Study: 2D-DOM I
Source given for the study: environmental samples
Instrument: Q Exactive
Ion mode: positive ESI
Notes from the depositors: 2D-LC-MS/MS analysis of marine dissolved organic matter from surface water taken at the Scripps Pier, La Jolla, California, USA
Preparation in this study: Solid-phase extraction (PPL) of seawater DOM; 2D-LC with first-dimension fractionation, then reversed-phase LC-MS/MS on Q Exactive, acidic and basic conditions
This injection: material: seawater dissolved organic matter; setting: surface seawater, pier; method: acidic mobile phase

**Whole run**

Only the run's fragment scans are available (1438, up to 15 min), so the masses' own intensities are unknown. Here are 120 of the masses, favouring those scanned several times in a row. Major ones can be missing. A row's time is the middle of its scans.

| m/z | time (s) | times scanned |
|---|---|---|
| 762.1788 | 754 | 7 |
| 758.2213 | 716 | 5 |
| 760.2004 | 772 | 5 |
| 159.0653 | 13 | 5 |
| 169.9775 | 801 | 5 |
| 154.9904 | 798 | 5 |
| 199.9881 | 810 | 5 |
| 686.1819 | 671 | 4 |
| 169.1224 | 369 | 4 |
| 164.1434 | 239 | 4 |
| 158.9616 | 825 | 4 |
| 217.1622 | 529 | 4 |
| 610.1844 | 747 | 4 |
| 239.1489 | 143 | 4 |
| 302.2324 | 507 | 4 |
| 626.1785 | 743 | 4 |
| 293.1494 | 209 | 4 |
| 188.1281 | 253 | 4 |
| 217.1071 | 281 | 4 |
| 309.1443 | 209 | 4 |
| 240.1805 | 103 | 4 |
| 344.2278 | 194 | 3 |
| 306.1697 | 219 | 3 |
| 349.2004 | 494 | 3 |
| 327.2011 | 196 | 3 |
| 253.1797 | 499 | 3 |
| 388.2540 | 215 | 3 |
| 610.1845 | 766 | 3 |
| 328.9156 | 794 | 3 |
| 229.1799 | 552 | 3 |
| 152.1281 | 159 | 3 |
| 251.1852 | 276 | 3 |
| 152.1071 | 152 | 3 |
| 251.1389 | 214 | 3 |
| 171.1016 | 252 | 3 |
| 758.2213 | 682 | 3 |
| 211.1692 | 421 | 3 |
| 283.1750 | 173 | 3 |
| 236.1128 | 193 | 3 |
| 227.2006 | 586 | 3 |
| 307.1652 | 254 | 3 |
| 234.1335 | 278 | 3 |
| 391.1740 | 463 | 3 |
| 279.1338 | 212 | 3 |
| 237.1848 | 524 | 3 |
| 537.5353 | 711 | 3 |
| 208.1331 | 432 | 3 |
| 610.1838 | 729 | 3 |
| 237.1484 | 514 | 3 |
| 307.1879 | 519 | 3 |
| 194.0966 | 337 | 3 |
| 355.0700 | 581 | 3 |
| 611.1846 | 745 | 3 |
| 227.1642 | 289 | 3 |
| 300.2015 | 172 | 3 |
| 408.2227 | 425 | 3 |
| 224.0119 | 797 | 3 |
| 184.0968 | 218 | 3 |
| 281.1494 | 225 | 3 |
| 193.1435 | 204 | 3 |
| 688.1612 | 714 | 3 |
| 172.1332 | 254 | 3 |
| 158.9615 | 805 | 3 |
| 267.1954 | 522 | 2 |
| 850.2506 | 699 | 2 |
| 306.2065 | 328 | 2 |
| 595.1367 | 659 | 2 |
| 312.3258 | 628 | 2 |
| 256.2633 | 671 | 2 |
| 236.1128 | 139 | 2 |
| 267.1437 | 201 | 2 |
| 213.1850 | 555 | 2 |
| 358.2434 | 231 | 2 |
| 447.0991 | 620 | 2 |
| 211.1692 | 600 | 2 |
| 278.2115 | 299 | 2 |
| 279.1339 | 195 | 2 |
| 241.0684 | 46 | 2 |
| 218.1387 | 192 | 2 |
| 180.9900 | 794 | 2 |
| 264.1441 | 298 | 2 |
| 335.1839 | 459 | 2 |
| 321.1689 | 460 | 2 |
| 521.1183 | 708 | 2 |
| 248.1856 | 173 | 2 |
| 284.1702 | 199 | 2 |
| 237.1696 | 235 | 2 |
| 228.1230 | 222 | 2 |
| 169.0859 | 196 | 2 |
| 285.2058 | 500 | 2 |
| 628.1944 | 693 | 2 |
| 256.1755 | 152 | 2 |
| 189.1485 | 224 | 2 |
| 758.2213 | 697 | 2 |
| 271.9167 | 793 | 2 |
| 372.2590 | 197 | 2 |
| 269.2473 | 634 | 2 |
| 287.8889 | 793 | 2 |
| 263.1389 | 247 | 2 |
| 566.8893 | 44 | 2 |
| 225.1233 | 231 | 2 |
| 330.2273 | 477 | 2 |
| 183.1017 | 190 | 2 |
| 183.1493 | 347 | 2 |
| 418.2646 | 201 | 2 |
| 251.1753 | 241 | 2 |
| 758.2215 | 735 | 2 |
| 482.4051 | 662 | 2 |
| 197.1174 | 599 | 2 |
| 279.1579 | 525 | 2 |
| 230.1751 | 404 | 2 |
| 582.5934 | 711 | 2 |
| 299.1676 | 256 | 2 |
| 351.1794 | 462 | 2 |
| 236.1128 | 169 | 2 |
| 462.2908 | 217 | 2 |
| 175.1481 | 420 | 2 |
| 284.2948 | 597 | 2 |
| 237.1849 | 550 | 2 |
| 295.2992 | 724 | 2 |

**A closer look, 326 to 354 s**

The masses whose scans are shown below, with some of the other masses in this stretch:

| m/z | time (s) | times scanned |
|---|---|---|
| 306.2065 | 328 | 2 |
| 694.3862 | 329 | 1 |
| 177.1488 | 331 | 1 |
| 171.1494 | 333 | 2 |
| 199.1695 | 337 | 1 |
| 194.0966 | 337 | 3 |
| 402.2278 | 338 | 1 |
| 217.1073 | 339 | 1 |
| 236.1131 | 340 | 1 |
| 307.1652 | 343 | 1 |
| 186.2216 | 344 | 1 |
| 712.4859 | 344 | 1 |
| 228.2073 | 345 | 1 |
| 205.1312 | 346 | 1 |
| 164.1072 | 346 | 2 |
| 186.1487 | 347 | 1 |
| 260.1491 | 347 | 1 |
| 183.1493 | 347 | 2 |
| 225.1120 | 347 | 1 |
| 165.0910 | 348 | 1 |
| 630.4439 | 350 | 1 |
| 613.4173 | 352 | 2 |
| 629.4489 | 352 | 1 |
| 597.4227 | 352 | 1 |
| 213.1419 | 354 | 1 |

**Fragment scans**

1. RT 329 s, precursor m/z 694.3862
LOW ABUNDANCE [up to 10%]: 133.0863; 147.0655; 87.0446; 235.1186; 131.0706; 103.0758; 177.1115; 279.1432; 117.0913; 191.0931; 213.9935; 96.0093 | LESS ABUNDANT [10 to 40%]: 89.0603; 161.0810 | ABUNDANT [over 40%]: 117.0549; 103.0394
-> Tentatively COC(=O)COCCOCCOCCOCCOCCOCCOCCOCCOCCOCCOCCOCCOCC(=O)O (C29H56O17, [M+NH4]+). Confidence 0.62.
Structure candidates for C29H56O17 [M+NH4]+, most likely first:
COC(=O)COCCOCCOCCOCCOCCOCCOCCOCCOCCOCCOCCOCCOCC(=O)O, p=0.62
none of these, p=0.38
Annotated peaks:
87.0446 = C4H7O2+
89.0603 = C4H9O2+
103.0394 = C4H7O3+
117.0549 = C5H9O3+
133.0863 = C6H13O3+
147.0655 = C6H11O4+
161.0810 = C7H13O4+

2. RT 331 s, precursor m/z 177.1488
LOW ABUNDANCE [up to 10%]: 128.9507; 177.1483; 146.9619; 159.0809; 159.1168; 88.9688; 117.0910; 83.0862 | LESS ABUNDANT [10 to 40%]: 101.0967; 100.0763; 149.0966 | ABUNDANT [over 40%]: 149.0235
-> C9H21O3+; most likely C9H20O3 as [M+H]+. No structure assigned. Some main peaks are unassigned, so the spectrum may be mixed.

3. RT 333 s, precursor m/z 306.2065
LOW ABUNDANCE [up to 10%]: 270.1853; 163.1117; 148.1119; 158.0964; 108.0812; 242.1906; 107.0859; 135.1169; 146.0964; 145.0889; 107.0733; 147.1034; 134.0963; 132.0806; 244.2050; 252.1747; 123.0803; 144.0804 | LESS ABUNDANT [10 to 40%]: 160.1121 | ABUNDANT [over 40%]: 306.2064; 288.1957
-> C18H28NO3+; most likely C18H27NO3 as [M+H]+. No structure assigned. Confidence 0.88.
Annotated peaks:
148.1119 = C10H14N+
158.0964 = C11H12N+
160.1121 = C11H14N+
163.1117 = C11H15O+
270.1853 = C18H24NO+
288.1957 = C18H26NO2+
306.2064 = C18H28NO3+ (precursor)

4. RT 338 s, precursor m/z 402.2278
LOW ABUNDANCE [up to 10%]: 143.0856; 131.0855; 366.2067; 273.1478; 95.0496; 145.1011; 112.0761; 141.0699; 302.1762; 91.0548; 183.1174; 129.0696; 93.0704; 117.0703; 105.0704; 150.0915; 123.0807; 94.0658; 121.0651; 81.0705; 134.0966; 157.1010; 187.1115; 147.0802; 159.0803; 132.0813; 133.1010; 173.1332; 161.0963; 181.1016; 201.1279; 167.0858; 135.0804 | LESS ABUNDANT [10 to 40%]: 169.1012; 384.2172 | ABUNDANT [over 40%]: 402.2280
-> Ion formula C23H32NO5+; adduct and structure open. Confidence 1.00.
Annotated peaks:
81.0705 = C6H9+
91.0548 = C7H7+
93.0704 = C7H9+
94.0658 = C6H8N+
95.0496 = C6H7O+
105.0704 = C8H9+
112.0761 = C6H10NO+
117.0703 = C9H9+
121.0651 = C8H9O+
123.0807 = C8H11O+
129.0696 = C10H9+
131.0855 = C10H11+
132.0813 = C9H10N+
133.1010 = C10H13+
134.0966 = C9H12N+
135.0804 = C9H11O+
141.0699 = C11H9+
143.0856 = C11H11+
145.1011 = C11H13+
147.0802 = C10H11O+
150.0915 = C9H12NO+
157.1010 = C12H13+
159.0803 = C11H11O+
161.0963 = C11H13O+
167.0858 = C13H11+
169.1012 = C13H13+
173.1332 = C13H17+
181.1016 = C14H13+
183.1174 = C14H15+
187.1115 = C13H15O+
201.1279 = C14H17O+
302.1762 = C18H24NO3+
366.2067 = C23H28NO3+
384.2172 = C23H30NO4+
402.2280 = C23H32NO5+ (precursor)

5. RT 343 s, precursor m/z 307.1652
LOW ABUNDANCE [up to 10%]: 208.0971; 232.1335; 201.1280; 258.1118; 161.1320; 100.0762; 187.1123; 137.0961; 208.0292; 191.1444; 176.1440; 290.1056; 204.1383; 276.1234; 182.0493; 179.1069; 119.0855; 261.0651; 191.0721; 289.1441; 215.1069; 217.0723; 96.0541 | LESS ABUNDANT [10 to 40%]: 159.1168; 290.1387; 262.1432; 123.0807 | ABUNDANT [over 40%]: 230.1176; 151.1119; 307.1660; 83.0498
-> Ion formula C16H23N2O4+; adduct and structure open. Confidence 0.96.
Annotated peaks:
83.0498 = C5H7O+
100.0762 = C5H10NO+
123.0807 = C8H11O+
151.1119 = C10H15O+
159.1168 = C12H15+
161.1320 = C12H17+
201.1280 = C14H17O+
208.0971 = C11H14NO3+
230.1176 = C14H16NO2+
232.1335 = C14H18NO2+
290.1387 = C16H20NO4+
307.1660 = C16H23N2O4+ (precursor)

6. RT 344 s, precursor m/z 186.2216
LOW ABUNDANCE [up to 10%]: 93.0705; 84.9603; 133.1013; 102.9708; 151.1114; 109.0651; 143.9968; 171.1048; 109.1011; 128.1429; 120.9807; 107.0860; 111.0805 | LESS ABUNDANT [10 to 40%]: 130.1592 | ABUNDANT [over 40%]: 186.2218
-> Ion formula C12H28N+; adduct and structure open. Confidence 0.99.
Annotated peaks:
128.1429 = C8H18N+
130.1592 = C8H20N+
186.2218 = C12H28N+ (precursor)

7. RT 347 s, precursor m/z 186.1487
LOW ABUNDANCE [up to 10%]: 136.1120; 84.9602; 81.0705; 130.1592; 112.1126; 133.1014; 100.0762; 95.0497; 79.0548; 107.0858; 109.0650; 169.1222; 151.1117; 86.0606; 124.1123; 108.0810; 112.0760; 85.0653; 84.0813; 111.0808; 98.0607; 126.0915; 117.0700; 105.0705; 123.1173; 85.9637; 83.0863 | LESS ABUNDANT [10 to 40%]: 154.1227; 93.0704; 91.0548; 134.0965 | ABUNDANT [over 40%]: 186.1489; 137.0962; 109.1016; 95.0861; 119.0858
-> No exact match. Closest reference: gabapentin, NCC1(CC(=O)O)CCCCC1 ([M+H]+ 172.1332), shifted by +14.0157 (+CH2). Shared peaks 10, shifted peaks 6. Formula C10H19NO2, [M+H]+. The link is tentative.
Annotated peaks:
79.0548 = C6H7+
81.0705 = C6H9+
83.0863 = C6H11+
85.0653 = C5H9O+
91.0548 = C7H7+
93.0704 = C7H9+
95.0861 = C7H11+
105.0705 = C8H9+
107.0858 = C8H11+
109.1016 = C8H13+
112.1126 = C7H14N+
119.0858 = C9H11+
123.1173 = C9H15+
124.1123 = C8H14N+
133.1014 = C10H13+
136.1120 = C9H14N+
137.0962 = C9H13O+
151.1117 = C10H15O+
154.1227 = C9H16NO+
186.1489 = C10H20NO2+ (precursor)

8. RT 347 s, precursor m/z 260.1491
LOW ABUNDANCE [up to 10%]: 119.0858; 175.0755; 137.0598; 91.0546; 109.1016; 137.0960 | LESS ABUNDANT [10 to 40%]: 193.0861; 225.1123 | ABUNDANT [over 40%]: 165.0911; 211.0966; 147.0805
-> C12H22NO5+; most likely C12H18O5 as [M+NH4]+. No structure assigned. Confidence 0.98.
Annotated peaks:
147.0805 = C10H11O+
165.0911 = C10H13O2+
193.0861 = C11H13O3+
211.0966 = C11H15O4+
225.1123 = C12H17O4+

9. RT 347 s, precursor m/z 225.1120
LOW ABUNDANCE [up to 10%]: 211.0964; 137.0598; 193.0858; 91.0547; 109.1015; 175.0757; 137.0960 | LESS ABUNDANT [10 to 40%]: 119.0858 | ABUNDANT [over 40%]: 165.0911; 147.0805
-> Comes out with scan 8, and the two masses fit one molecule, C12H18O5, as [M+NH4]+ there and [M+H-H2O]+ here. The ion is then C12H17O4+.
Annotated peaks:
119.0858 = C9H11+
137.0598 = C8H9O2+
147.0805 = C10H11O+
165.0911 = C10H13O2+
193.0858 = C11H13O3+
211.0964 = C11H15O4+

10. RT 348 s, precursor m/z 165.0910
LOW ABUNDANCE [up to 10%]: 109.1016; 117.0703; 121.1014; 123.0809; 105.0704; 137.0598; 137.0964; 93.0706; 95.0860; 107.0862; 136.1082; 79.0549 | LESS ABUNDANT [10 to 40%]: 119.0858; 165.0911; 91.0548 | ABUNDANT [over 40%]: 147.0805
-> Ion formula C10H13O2+; adduct and structure open. Confidence 1.00.
Annotated peaks:
91.0548 = C7H7+
119.0858 = C9H11+
147.0805 = C10H11O+
165.0911 = C10H13O2+ (precursor)

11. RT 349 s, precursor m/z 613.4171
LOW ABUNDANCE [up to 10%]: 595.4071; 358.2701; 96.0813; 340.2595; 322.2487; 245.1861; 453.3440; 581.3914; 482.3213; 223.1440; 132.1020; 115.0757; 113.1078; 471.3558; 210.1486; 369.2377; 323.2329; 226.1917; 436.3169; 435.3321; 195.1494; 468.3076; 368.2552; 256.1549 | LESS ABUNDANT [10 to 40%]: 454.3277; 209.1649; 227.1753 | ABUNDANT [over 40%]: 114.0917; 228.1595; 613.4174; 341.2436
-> C31H57N4O8+; most likely C31H56N4O8 as [M+H]+. No structure assigned. Confidence 0.92.
Annotated peaks:
96.0813 = C6H10N+
114.0917 = C6H12NO+
209.1649 = C12H21N2O+
227.1753 = C12H23N2O2+
228.1595 = C12H22NO3+
245.1861 = C12H25N2O3+
322.2487 = C18H32N3O2+
340.2595 = C18H34N3O3+
341.2436 = C18H33N2O4+
358.2701 = C18H36N3O4+
454.3277 = C24H44N3O5+
581.3914 = C30H53N4O7+
595.4071 = C31H55N4O7+
613.4174 = C31H57N4O8+ (precursor)

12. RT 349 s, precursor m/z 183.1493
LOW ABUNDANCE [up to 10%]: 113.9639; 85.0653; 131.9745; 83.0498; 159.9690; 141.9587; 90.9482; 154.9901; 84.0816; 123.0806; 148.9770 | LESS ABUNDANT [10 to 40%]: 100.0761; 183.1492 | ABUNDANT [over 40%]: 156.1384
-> C10H19N2O+; most likely C10H18N2O as [M+H]+. No structure assigned. Confidence 0.95.
Annotated peaks:
85.0653 = C5H9O+
100.0761 = C5H10NO+
156.1384 = C9H18NO+
183.1492 = C10H19N2O+ (precursor)

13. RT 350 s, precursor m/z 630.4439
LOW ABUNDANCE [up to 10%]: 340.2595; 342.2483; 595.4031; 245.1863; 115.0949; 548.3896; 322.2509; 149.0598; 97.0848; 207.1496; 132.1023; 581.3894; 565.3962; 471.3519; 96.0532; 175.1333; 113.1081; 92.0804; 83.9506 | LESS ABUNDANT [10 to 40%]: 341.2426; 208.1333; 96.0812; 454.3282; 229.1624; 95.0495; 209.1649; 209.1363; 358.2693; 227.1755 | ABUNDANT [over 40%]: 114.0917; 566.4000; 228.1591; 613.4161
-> Elutes with scan 11, and together they fit one molecule, C31H56N4O8, as [M+H]+ there and [M+NH4]+ here. So this ion is probably C31H60N5O8+.
Annotated peaks:
95.0495 = C6H7O+
96.0812 = C6H10N+
114.0917 = C6H12NO+
132.1023 = C6H14NO2+
149.0598 = C9H9O2+
207.1496 = C12H19N2O+
208.1333 = C12H18NO2+
209.1649 = C12H21N2O+
227.1755 = C12H23N2O2+
228.1591 = C12H22NO3+
245.1863 = C12H25N2O3+
340.2595 = C18H34N3O3+
341.2426 = C16H31N5O3+•
454.3282 = C24H44N3O5+
565.3962 = C30H53N4O6+

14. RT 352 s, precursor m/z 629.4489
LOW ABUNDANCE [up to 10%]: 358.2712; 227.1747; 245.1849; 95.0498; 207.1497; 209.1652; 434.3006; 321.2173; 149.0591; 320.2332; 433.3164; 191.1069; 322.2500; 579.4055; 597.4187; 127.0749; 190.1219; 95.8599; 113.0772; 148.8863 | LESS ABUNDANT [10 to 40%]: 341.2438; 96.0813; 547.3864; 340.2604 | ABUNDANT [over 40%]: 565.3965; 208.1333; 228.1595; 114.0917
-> C32H61N4O8+; most likely C32H60N4O8 as [M+H]+. No structure assigned. Confidence 0.75.
Annotated peaks:
95.0498 = C6H7O+
96.0813 = C6H10N+
114.0917 = C6H12NO+
149.0591 = C9H9O2+
207.1497 = C12H19N2O+
208.1333 = C12H18NO2+
209.1652 = C12H21N2O+
228.1595 = C12H22NO3+
320.2332 = C18H30N3O2+
321.2173 = C18H29N2O3+
340.2604 = C18H34N3O3+
341.2438 = C18H33N2O4+
358.2712 = C18H36N3O4+
547.3864 = C30H51N4O5+
565.3965 = C30H53N4O6+

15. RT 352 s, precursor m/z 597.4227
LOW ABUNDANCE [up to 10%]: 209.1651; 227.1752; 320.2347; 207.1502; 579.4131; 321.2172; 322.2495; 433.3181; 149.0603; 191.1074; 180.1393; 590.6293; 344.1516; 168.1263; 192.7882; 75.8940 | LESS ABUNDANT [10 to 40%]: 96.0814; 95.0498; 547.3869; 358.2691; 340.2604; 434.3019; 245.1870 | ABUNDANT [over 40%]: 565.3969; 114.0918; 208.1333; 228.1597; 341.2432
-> Best ion formula, uncertain: C31H57N4O7+. Confidence 0.52.
Annotated peaks:
95.0498 = C6H7O+
96.0814 = C6H10N+
114.0918 = C6H12NO+
149.0603 = C9H9O2+
207.1502 = C12H19N2O+
208.1333 = C12H18NO2+
209.1651 = C12H21N2O+
227.1752 = C12H23N2O2+
228.1597 = C12H22NO3+
245.1870 = C12H25N2O3+
320.2347 = C18H30N3O2+
321.2172 = C18H29N2O3+
322.2495 = C18H32N3O2+
340.2604 = C18H34N3O3+
341.2432 = C18H33N2O4+
434.3019 = C24H40N3O4+
547.3869 = C30H51N4O5+
565.3969 = C30H53N4O6+
579.4131 = C31H55N4O6+

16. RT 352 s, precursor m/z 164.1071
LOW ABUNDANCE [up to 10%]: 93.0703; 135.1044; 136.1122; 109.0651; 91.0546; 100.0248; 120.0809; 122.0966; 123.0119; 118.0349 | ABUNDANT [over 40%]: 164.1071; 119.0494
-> Ion formula C10H14NO+; adduct and structure open. Confidence 1.00.
Annotated peaks:
93.0703 = C7H9+
119.0494 = C8H7O+
164.1071 = C10H14NO+ (precursor)

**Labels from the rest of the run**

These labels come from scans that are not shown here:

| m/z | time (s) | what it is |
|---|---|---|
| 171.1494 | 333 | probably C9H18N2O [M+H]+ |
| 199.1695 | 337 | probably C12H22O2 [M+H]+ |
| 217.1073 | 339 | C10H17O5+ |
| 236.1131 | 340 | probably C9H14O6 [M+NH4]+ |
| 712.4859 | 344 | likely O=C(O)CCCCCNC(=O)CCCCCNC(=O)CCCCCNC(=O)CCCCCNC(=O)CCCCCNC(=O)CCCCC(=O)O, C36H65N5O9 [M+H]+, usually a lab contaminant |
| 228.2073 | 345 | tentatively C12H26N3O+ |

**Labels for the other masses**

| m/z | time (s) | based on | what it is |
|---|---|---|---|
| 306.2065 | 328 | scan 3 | probably C18H27NO3 [M+H]+ |
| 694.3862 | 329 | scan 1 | tentatively COC(=O)COCCOCCOCCOCCOCCOCCOCCOCCOCCOCCOCCOCCOCC(=O)O, C29H56O17 [M+NH4]+, usually a lab contaminant |
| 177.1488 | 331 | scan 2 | probably C9H20O3 [M+H]+ (the spectrum may be mixed) |
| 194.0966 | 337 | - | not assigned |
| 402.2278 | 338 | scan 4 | C23H32NO5+ |
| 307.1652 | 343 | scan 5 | C16H23N2O4+ |
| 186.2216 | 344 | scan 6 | C12H28N+ |
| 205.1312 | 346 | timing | probably [M+Na]+ of the molecule that gives 183.1493 (C10H18N2O) |
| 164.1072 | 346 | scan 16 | C10H14NO+ |
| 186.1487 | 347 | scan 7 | probably C10H19NO2 [M+H]+ |
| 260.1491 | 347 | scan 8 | probably C12H18O5 [M+NH4]+ |
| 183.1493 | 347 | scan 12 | probably C10H18N2O [M+H]+ |
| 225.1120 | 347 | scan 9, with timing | probably [M+H-H2O]+ of the molecule that gives 260.1491 (C12H18O5) |
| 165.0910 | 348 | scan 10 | C10H13O2+ |
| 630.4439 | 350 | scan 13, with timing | probably [M+NH4]+ of the molecule that gives 613.4173 (C31H56N4O8) |
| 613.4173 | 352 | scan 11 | probably C31H56N4O8 [M+H]+ |
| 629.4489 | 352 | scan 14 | probably C32H60N4O8 [M+H]+ |
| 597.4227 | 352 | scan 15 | tentatively C31H57N4O7+ |
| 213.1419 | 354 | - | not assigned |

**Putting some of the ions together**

- At 347 s, 2 masses probably come from one molecule, C12H18O5: 260.1491 [M+NH4]+ and 225.1120 [M+H-H2O]+.
- At 347 s, 2 masses probably come from one molecule, C10H18N2O: 183.1493 [M+H]+ and 205.1312 [M+Na]+.
- At 352 s, 2 masses probably come from one molecule, C31H56N4O8: 613.4173 [M+H]+ and 630.4439 [M+NH4]+.